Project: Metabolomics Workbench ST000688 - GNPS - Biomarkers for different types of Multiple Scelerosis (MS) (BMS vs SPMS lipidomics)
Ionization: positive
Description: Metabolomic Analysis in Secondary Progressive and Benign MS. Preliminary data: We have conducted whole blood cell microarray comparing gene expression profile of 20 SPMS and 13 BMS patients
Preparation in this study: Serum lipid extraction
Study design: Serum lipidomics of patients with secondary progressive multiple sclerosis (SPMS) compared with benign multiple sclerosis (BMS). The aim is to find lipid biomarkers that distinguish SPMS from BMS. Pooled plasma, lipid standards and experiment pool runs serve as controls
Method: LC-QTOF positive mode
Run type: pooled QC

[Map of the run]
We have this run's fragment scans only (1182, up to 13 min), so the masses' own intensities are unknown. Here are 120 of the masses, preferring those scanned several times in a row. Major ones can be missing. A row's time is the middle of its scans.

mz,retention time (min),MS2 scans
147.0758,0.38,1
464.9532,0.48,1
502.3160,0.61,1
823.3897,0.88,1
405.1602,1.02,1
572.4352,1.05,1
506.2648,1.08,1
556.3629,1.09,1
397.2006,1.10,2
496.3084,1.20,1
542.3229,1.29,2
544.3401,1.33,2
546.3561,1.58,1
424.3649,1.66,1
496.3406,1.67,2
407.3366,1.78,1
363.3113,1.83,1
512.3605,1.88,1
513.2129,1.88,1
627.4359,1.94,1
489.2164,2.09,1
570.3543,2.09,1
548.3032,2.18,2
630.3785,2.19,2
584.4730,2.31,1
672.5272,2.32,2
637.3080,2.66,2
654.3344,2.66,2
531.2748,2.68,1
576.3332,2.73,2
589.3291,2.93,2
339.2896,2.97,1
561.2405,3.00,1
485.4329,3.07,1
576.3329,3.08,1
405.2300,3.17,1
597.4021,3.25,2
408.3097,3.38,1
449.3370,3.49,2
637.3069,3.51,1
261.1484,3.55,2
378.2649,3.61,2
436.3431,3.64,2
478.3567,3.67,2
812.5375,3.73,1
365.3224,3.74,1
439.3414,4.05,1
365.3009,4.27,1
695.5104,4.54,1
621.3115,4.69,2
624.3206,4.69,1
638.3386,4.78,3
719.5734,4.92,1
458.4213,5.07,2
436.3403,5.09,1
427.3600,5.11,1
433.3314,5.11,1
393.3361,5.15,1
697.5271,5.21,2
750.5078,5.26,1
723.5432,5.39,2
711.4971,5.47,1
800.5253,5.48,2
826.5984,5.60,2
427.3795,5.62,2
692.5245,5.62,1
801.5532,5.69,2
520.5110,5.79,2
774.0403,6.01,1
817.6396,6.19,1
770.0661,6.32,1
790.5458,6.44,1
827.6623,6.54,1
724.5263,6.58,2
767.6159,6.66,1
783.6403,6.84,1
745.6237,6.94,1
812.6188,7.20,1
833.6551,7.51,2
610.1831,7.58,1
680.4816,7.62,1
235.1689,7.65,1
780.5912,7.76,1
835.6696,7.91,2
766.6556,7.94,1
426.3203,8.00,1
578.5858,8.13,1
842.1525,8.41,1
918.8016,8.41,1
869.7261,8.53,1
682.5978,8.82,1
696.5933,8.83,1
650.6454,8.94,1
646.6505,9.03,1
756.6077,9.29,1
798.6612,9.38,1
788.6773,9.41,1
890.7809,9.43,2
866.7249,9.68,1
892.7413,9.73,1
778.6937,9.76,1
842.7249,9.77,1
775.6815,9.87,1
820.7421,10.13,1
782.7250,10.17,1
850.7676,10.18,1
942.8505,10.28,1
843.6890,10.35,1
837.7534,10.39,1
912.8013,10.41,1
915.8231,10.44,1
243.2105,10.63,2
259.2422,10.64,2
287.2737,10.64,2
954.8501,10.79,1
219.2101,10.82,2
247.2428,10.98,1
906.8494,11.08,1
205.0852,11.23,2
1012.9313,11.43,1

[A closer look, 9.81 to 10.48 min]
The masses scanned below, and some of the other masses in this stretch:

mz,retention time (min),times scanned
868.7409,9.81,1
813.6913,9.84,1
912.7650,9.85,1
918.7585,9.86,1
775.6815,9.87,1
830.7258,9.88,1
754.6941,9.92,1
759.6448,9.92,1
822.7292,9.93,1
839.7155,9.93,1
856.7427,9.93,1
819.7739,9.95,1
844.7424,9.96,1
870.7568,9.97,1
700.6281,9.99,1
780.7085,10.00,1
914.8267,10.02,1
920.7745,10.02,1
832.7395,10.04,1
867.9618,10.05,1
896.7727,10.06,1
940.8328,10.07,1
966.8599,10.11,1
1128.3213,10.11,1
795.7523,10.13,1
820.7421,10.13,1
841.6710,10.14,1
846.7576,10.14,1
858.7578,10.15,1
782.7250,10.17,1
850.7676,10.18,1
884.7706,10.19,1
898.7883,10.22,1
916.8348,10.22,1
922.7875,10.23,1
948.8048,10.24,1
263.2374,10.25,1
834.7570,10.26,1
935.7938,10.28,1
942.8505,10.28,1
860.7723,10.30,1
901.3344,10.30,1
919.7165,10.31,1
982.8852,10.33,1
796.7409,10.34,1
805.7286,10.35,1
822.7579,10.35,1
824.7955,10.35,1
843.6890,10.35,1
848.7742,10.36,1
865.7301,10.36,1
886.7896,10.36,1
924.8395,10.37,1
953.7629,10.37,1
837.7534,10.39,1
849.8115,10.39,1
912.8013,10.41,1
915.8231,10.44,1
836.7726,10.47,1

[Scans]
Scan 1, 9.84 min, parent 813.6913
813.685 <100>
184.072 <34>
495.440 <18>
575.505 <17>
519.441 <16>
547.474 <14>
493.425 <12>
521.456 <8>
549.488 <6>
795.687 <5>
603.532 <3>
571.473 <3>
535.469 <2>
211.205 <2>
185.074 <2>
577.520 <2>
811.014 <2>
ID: Best ion formula, uncertain: C47H94N2O6P+. This scan alone may not settle the call.

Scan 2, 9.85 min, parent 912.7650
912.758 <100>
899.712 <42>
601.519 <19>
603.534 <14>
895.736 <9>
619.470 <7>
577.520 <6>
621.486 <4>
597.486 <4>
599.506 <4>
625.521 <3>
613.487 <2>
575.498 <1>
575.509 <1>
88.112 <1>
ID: Best ion formula, uncertain: C57H102NO7+.

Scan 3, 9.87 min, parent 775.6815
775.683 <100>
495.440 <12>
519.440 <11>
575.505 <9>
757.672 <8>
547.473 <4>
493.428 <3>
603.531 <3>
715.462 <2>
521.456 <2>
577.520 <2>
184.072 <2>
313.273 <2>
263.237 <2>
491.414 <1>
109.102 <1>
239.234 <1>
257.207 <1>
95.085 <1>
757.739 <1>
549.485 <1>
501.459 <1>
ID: Ion C49H91O6+, likely [M+H]+ of C49H90O6; structure open. Likely class: Glycerolipids.
Fragment ions:
95.085: C7H11+
109.102: C8H13+
263.237: C18H31O+
313.273: C19H37O3+
493.428: C31H57O4+
495.440: C31H59O4+
519.440: C33H59O4+
521.456: C33H61O4+
547.473: C35H63O4+
549.485: C35H65O4+
575.505: C37H67O4+
577.520: C37H69O4+
603.531: C39H71O4+
757.672: C49H89O5+ (loss of H2O)
775.683: precursor

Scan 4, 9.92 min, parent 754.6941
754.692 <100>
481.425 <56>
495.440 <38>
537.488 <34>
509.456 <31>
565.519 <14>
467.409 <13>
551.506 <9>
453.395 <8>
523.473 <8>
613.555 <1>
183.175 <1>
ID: [M+NH4]+ of TG 43:0, C46H88O6 (rule-based lipid annotation).
Fragment ions:
453.395: C28H53O4+
467.409: C29H55O4+
481.425: C30H57O4+
495.440: C31H59O4+
509.456: C32H61O4+
523.473: C33H63O4+
537.488: C34H65O4+
551.506: C35H67O4+
565.519: C36H69O4+
754.692: precursor

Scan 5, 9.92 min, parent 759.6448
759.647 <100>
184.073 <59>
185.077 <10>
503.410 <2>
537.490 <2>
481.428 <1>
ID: Appears at about the same time as scan 4, and the two masses fit one molecule, C46H88O6, as [M+NH4]+ there and [M+Na]+ here. From this scan alone: Tentatively the lipid SM 38:1;O2 (C43H87N2O6P, [M+H]+). This scan alone may not settle the call.
Fragment ions:
184.073: C5H15NO4P+

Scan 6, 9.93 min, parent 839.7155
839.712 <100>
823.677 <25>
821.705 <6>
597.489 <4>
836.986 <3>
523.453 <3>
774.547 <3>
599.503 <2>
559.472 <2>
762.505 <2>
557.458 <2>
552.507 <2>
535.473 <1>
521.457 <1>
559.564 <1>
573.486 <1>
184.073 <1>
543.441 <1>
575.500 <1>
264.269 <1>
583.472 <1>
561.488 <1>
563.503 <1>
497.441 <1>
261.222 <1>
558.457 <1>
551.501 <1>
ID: Ion C54H95O6+, likely [M+H]+ of C54H94O6; structure open.
Fragment ions:
261.222: C18H29O+
521.457: C33H61O4+
523.453: C36H59O2+
535.473: C34H63O4+
543.441: C35H59O4+
557.458: C36H61O4+
559.472: C36H63O4+
561.488: C36H65O4+
563.503: C36H67O4+
573.486: C37H65O4+
575.500: C37H67O4+
583.472: C38H63O4+
597.489: C39H65O4+
599.503: C39H67O4+
821.705: C54H93O5+ (loss of H2O)
823.677: C53H91O6+ (loss of CH4)
839.712: precursor

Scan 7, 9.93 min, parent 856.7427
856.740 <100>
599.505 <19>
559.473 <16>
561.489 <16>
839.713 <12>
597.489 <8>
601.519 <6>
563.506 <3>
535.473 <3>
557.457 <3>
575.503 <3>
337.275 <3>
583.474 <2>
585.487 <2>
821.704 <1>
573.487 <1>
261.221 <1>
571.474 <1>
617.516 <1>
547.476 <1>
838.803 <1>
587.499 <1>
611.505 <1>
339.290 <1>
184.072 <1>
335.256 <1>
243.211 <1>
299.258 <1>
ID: Appears at about the same time as scan 6, and together they fit one molecule, C54H94O6, as [M+H]+ there and [M+NH4]+ here. triacylglycerol; TG 51:5; C54H94O6; [M+NH4]+.
Fragment ions:
261.221: C18H29O+
337.275: C21H37O3+
535.473: C34H63O4+
557.457: C36H61O4+
559.473: C36H63O4+
561.489: C36H65O4+
571.474: C37H63O4+
573.487: C37H65O4+
575.503: C37H67O4+
583.474: C38H63O4+
585.487: C38H65O4+
587.499: C38H67O4+
597.489: C39H65O4+
599.505: C39H67O4+
601.519: C39H69O4+
611.505: C40H67O4+
617.516: C39H69O5+
821.704: C54H93O5+ (loss of H2O + NH3)
839.713: C54H95O6+ (loss of NH3)
856.740: precursor

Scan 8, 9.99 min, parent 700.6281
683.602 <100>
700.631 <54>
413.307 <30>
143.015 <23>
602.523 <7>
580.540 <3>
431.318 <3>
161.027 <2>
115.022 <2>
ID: Tentatively octadecyl 3-(3-octadecoxy-3-oxopropyl)sulfanylpropanoate, CCCCCCCCCCCCCCCCCCOC(=O)CCSCCC(=O)OCCCCCCCCCCCCCCCCCC or a related isomer (C42H82O4S, [M+NH4]+).
Fragment ions:
143.015: C6H7O2S+
683.602: C42H83O4S+ (loss of NH3)
700.631: precursor

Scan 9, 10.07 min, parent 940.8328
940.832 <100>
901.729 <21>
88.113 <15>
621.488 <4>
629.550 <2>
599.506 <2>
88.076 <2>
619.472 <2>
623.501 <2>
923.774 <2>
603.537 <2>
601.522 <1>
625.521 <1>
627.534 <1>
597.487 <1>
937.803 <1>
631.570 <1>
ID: Composition C60H110NO6+; not identified further. This scan alone may not settle the call.

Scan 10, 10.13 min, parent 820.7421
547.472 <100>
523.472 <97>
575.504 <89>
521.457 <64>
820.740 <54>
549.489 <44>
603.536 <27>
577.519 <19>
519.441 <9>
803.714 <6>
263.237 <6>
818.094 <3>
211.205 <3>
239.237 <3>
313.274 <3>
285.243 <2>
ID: Level 3: TG 48:2 | C51H94O6 | [M+NH4]+.
Fragment ions:
263.237: C18H31O+
519.441: C33H59O4+
521.457: C33H61O4+
523.472: C33H63O4+
547.472: C35H63O4+
549.489: C35H65O4+
575.504: C37H67O4+
577.519: C37H69O4+
603.536: C39H71O4+
803.714: C51H95O6+ (loss of NH3)
820.740: precursor

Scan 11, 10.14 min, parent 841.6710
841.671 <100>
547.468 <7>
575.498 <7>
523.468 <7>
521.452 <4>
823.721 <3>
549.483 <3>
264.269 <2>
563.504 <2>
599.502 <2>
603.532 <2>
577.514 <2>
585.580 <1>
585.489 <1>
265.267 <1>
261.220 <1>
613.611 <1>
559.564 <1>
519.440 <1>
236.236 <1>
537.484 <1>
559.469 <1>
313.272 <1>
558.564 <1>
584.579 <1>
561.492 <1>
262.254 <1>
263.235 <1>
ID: Comes out with scan 10, and the two masses fit one molecule, C51H94O6, as [M+NH4]+ there and [M+K]+ here. The ion is then C51H94KO6+.
Fragment ions:
261.220: C18H29O+
263.235: C18H31O+
313.272: C19H37O3+
519.440: C33H59O4+
523.468: C33H63O4+
537.484: C34H65O4+
547.468: C35H63O4+
549.483: C35H65O4+
559.469: C36H63O4+
563.504: C36H67O4+
575.498: C39H68K+
585.489: C38H65O4+
585.580: C37H77O4+
599.502: C39H67O4+
603.532: C39H71O4+
613.611: C39H81O4+
841.671: precursor

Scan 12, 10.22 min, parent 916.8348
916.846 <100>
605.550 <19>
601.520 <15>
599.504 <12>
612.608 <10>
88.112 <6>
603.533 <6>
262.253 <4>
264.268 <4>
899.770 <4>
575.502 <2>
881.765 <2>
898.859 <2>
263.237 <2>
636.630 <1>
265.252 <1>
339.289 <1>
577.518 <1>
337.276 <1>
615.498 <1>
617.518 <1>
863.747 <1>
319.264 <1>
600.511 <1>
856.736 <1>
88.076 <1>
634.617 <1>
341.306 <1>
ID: Composition C58H110NO6+; not identified further. This scan alone may not settle the call.
Fragment ions:
262.253: C18H32N+
263.237: C18H31O+
264.268: C18H34N+
265.252: C18H33O+
339.289: C21H39O3+
575.502: C37H67O4+
577.518: C37H69O4+
601.520: C39H69O4+
603.533: C39H71O4+
605.550: C39H73O4+
612.608: C42H78NO+
636.630: C41H82NO3+

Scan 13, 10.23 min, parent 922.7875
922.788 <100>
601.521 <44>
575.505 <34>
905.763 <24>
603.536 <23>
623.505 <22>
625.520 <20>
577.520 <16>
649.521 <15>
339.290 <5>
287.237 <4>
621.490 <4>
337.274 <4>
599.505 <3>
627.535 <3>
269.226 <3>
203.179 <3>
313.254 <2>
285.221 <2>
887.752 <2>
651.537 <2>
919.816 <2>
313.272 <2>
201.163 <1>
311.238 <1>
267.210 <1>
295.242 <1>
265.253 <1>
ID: Composition C59H104NO6+; not identified further.
Fragment ions:
203.179: C15H23+
269.226: C20H29+
285.221: C20H29O+
287.237: C20H31O+
313.254: C22H33O+
337.274: C21H37O3+
339.290: C21H39O3+
575.505: C37H67O4+
577.520: C37H69O4+
599.505: C39H67O4+
603.536: C39H71O4+
621.490: C41H65O4+
623.505: C41H67O4+
625.520: C41H69O4+
627.535: C41H71O4+
649.521: C43H69O4+
651.537: C43H71O4+
887.752: C59H99O5+ (loss of H2O + NH3)
905.763: C59H101O6+ (loss of NH3)
922.788: precursor

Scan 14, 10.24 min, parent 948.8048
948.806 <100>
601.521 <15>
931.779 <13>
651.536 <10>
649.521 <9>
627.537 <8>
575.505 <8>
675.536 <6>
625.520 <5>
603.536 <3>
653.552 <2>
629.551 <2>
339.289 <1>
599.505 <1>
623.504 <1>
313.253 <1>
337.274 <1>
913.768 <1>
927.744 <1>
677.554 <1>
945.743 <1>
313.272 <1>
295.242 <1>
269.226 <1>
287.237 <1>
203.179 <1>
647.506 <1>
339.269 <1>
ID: Composition C61H106NO6+; not identified further. Likely class: Glycerolipids.
Fragment ions:
295.242: C22H31+
313.253: C22H33O+
313.272: C19H37O3+
337.274: C21H37O3+
339.289: C21H39O3+
575.505: C37H67O4+
603.536: C39H71O4+
623.504: C41H67O4+
625.520: C41H69O4+
629.551: C41H73O4+
649.521: C43H69O4+
651.536: C43H71O4+
653.552: C43H73O4+
675.536: C45H71O4+
677.554: C45H73O4+
913.768: C61H101O5+ (loss of H2O + NH3)
931.779: C61H103O6+ (loss of NH3)
948.806: precursor

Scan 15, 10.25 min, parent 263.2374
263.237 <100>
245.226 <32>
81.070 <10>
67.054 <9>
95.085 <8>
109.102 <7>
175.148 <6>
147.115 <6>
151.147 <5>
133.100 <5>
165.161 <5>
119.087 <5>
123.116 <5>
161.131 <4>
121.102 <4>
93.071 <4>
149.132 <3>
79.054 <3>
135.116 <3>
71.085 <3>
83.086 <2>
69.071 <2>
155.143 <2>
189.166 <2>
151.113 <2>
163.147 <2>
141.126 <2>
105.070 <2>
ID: Composition C18H31O+; not identified further.
Fragment ions:
67.054: C5H7+
71.085: C5H11+
79.054: C6H7+
81.070: C6H9+
83.086: C6H11+
93.071: C7H9+
95.085: C7H11+
105.070: C8H9+
109.102: C8H13+
121.102: C9H13+
123.116: C9H15+
133.100: C10H13+
135.116: C10H15+
149.132: C11H17+
151.113: C10H15O+
151.147: C11H19+
155.143: C10H19O+
161.131: C12H17+
163.147: C12H19+
175.148: C13H19+ (loss of C5H12O)
245.226: C18H29+ (loss of H2O)
263.237: precursor

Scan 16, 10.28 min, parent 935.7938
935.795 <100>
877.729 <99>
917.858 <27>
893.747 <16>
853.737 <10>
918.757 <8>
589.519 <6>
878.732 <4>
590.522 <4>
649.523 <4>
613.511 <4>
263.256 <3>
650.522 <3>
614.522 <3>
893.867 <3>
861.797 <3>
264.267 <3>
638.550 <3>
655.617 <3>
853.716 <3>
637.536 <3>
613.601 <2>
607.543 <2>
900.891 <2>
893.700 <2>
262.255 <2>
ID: Tentatively the lipid CerP 56:5;O2 (C56H104NO6P, [M+NH4]+).
Fragment ions:
877.729: C53H100NO6P+•
893.747: C53H102N2O6P+ (loss of C3H6)
935.795: precursor

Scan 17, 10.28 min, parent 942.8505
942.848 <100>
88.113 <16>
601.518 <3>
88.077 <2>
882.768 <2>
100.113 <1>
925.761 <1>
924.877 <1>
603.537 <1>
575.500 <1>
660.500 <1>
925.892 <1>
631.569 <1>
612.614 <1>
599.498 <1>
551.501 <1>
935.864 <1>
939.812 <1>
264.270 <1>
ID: Composition C60H112NO6+; not identified further. This scan alone may not settle the call.
Fragment ions:
575.500: C37H67O4+
601.518: C39H69O4+
603.537: C39H71O4+
631.569: C41H75O4+
882.768: C57H102O6+•
942.848: precursor

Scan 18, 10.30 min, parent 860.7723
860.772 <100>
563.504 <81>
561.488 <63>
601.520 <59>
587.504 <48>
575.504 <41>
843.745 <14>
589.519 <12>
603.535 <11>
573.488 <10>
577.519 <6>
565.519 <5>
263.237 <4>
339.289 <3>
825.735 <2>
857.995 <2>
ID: Level 3: TG 51:3 | C54H98O6 | [M+NH4]+.
Fragment ions:
263.237: C18H31O+
561.488: C36H65O4+
563.504: C36H67O4+
565.519: C36H69O4+
573.488: C37H65O4+
575.504: C37H67O4+
577.519: C37H69O4+
587.504: C38H67O4+
589.519: C38H69O4+
601.520: C39H69O4+
603.535: C39H71O4+
843.745: C54H99O6+ (loss of NH3)
860.772: precursor

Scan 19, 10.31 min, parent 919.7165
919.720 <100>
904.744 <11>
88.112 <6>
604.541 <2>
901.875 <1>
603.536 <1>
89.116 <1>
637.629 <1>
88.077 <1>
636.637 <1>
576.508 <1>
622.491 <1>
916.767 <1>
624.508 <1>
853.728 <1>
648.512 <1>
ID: Best ion formula, uncertain: C57H100KO6+. This ion alone may not settle the call.

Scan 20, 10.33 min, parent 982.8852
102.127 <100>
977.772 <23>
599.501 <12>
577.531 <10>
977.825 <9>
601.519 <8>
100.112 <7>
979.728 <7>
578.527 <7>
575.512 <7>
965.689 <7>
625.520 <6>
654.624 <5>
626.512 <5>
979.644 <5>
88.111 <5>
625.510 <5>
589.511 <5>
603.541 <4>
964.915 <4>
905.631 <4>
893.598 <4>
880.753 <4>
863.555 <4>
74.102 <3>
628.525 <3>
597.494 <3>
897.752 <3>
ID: Best ion formula, uncertain: C63H116NO6+.
Fragment ions:
577.531: C41H69O+
578.527: C40H68NO+
599.501: C39H67O4+
601.519: C39H69O4+
625.520: C41H69O4+
626.512: C40H68NO4+

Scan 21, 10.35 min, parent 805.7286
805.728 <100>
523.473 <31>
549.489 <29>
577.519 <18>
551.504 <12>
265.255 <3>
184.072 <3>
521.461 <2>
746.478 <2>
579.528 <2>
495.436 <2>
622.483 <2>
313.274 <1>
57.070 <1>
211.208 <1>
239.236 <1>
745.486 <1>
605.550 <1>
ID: Best ion formula, uncertain: C51H97O6+.
Fragment ions:
313.274: C19H37O3+
523.473: C33H63O4+
549.489: C35H65O4+
551.504: C35H67O4+
577.519: C37H69O4+
805.728: precursor

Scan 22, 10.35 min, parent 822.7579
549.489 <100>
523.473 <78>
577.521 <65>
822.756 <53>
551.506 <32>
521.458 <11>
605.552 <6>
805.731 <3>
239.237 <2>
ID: triacylglycerol; TG 48:1; C51H96O6; [M+NH4]+.
Fragment ions:
521.458: C33H61O4+
523.473: C33H63O4+
549.489: C35H65O4+
551.506: C35H67O4+
577.521: C37H69O4+
605.552: C39H73O4+
822.756: precursor

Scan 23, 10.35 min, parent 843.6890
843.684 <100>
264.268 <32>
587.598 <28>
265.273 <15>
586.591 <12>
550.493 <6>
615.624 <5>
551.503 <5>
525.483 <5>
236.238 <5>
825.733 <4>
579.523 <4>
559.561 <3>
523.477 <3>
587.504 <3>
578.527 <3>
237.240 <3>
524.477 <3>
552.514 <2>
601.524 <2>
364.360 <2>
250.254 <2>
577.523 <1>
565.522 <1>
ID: Comes out with scan 22, and the two masses fit one molecule, C51H96O6, as [M+NH4]+ there and [M+K]+ here. So this ion is probably C51H96KO6+.

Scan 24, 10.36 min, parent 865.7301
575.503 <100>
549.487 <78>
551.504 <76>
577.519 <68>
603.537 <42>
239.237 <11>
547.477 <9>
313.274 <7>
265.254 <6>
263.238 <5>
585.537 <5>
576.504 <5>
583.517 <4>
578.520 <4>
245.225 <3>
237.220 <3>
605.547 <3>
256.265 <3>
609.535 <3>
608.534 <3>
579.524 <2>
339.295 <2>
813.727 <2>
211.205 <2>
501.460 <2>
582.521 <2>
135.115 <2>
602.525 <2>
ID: Elutes with scan 18, and together they fit one molecule, C54H98O6, as [M+NH4]+ there and [M+Na]+ here. That would make the ion C54H98NaO6+.
Fragment ions:
239.237: C16H31O+
263.238: C18H31O+
265.254: C18H33O+
313.274: C19H37O3+
603.537: C39H71O4+

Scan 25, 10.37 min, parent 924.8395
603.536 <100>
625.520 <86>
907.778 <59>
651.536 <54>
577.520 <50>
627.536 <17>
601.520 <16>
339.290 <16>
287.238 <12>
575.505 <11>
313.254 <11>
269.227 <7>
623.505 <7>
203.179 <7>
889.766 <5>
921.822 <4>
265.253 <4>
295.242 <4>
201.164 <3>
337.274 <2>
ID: Best ion formula, uncertain: C60H110NO5+. This ion alone may not settle the call.
Fragment ions:
203.179: C15H23+
269.227: C20H29+
287.238: C20H31O+
313.254: C22H33O+
339.290: C21H39O3+
575.505: C37H67O4+
577.520: C37H69O4+
601.520: C39H69O4+
603.536: C39H71O4+
625.520: C41H69O4+
627.536: C41H71O4+

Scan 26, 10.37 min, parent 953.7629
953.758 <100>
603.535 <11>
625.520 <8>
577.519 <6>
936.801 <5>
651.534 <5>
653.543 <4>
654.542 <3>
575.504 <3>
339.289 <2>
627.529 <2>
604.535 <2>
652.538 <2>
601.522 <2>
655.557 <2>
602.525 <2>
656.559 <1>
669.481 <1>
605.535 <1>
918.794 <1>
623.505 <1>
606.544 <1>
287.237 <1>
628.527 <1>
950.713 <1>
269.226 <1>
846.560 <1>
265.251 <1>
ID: Best ion formula, uncertain: C63H101O6+.
Fragment ions:
265.251: C18H33O+
269.226: C20H29+
287.237: C20H31O+
339.289: C21H39O3+
575.504: C37H67O4+
577.519: C37H69O4+
601.522: C39H69O4+
602.525: C39H70O4+•
603.535: C39H71O4+
623.505: C41H67O4+
625.520: C41H69O4+
651.534: C43H71O4+
953.758: precursor

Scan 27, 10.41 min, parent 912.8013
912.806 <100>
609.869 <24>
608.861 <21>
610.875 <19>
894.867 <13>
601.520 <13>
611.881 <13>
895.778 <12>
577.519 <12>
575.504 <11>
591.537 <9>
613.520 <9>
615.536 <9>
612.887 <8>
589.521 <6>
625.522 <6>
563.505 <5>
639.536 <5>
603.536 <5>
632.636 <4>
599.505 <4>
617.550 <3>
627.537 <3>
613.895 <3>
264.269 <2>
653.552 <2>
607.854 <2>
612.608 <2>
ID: Best ion formula, uncertain: C58H106NO6+.
Fragment ions:
264.269: C18H34N+
563.505: C36H67O4+
575.504: C37H67O4+
577.519: C37H69O4+
589.521: C38H69O4+
599.505: C39H67O4+
601.520: C39H69O4+
603.536: C39H71O4+
612.608: C42H78NO+
613.520: C40H69O4+
615.536: C40H71O4+
617.550: C40H73O4+
625.522: C41H69O4+
627.537: C41H71O4+
632.636: C42H82NO2+
639.536: C42H71O4+
653.552: C43H73O4+
895.778: C58H103O6+ (loss of NH3)
912.806: precursor

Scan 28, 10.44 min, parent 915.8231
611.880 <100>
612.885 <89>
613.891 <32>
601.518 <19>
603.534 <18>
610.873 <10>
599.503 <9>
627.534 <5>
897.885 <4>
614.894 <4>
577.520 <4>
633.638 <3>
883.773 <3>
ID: Best ion formula, uncertain: C58H108NO6+. The selected precursor is its M+1 isotope peak.

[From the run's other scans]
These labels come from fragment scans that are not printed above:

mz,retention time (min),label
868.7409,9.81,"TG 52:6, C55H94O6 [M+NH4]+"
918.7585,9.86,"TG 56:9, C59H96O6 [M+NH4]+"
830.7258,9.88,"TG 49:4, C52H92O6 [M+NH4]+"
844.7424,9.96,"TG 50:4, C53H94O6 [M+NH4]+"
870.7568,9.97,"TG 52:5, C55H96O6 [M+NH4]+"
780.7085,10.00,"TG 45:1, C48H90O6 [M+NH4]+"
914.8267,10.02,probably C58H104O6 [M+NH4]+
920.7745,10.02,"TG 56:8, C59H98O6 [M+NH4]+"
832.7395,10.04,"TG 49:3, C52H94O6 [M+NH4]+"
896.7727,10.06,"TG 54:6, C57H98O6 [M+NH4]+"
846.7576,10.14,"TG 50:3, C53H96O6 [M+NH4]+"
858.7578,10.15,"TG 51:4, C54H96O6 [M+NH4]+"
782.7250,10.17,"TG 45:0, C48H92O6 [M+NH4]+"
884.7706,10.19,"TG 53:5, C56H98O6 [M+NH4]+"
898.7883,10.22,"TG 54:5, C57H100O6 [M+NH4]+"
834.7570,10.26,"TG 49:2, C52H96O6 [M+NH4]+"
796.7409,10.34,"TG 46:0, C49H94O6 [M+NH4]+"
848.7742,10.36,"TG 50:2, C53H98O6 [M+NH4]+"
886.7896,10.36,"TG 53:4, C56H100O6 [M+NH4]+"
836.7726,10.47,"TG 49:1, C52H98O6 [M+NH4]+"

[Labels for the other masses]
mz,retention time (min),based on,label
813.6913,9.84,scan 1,tentatively C47H94N2O6P+
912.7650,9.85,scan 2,tentatively C57H102NO7+
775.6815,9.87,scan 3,probably C49H90O6 [M+H]+
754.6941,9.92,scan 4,"TG 43:0, C46H88O6 [M+NH4]+"
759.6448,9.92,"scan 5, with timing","tentatively SM 38:1;O2, C43H87N2O6P [M+H]+, though it may just be [M+Na]+ of the molecule that gives 754.6941 (TG 43:0)"
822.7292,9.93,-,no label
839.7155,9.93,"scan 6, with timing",probably [M+H]+ of the molecule that gives 856.7427 (TG 51:5)
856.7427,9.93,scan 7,"TG 51:5, C54H94O6 [M+NH4]+"
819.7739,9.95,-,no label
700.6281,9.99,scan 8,"tentatively octadecyl 3-(3-octadecoxy-3-oxopropyl)sulfanylpropanoate or an isomer, C42H82O4S [M+NH4]+, usually a lab contaminant"
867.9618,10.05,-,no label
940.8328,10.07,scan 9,probably C60H110NO6+
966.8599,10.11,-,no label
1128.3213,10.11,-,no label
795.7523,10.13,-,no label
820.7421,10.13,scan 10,"TG 48:2, C51H94O6 [M+NH4]+"
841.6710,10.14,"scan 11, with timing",probably [M+K]+ of the molecule that gives 820.7421 (TG 48:2)
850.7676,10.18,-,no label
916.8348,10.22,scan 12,probably C58H110NO6+
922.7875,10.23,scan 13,C59H104NO6+
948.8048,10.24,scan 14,C61H106NO6+
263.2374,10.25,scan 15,C18H31O+
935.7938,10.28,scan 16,"tentatively CerP 56:5;O2, C56H104NO6P [M+NH4]+"
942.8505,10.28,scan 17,probably C60H112NO6+
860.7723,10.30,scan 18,"TG 51:3, C54H98O6 [M+NH4]+"
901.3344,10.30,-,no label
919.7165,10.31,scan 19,tentatively C57H100KO6+
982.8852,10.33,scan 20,tentatively C63H116NO6+
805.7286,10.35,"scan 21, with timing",probably [M+H]+ of the molecule that gives 822.7579 (TG 48:1)
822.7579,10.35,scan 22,"TG 48:1, C51H96O6 [M+NH4]+"
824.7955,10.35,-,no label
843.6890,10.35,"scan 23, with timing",probably [M+K]+ of the molecule that gives 822.7579 (TG 48:1)
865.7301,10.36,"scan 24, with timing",probably [M+Na]+ of the molecule that gives 860.7723 (TG 51:3)
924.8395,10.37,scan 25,tentatively C60H110NO5+
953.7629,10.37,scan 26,tentatively C63H101O6+
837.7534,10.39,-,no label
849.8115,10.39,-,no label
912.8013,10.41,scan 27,tentatively C58H106NO6+
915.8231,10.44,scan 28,perhaps an isotope peak of C58H108NO6+

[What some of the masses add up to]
- At 9.93 min, 2 masses probably come from one molecule, TG 51:5 (C54H94O6): 856.7427 [M+NH4]+ and 839.7155 [M+H]+.
- At 10.13 min, 2 masses probably come from one molecule, TG 48:2 (C51H94O6): 820.7421 [M+NH4]+ and 841.6710 [M+K]+.
- At 10.30 min, 2 masses probably come from one molecule, TG 51:3 (C54H98O6): 860.7723 [M+NH4]+ and 865.7301 [M+Na]+.
- At 10.35 min, 3 masses probably come from one molecule, TG 48:1 (C51H96O6): 822.7579 [M+NH4]+, 805.7286 [M+H]+ and 843.6890 [M+K]+.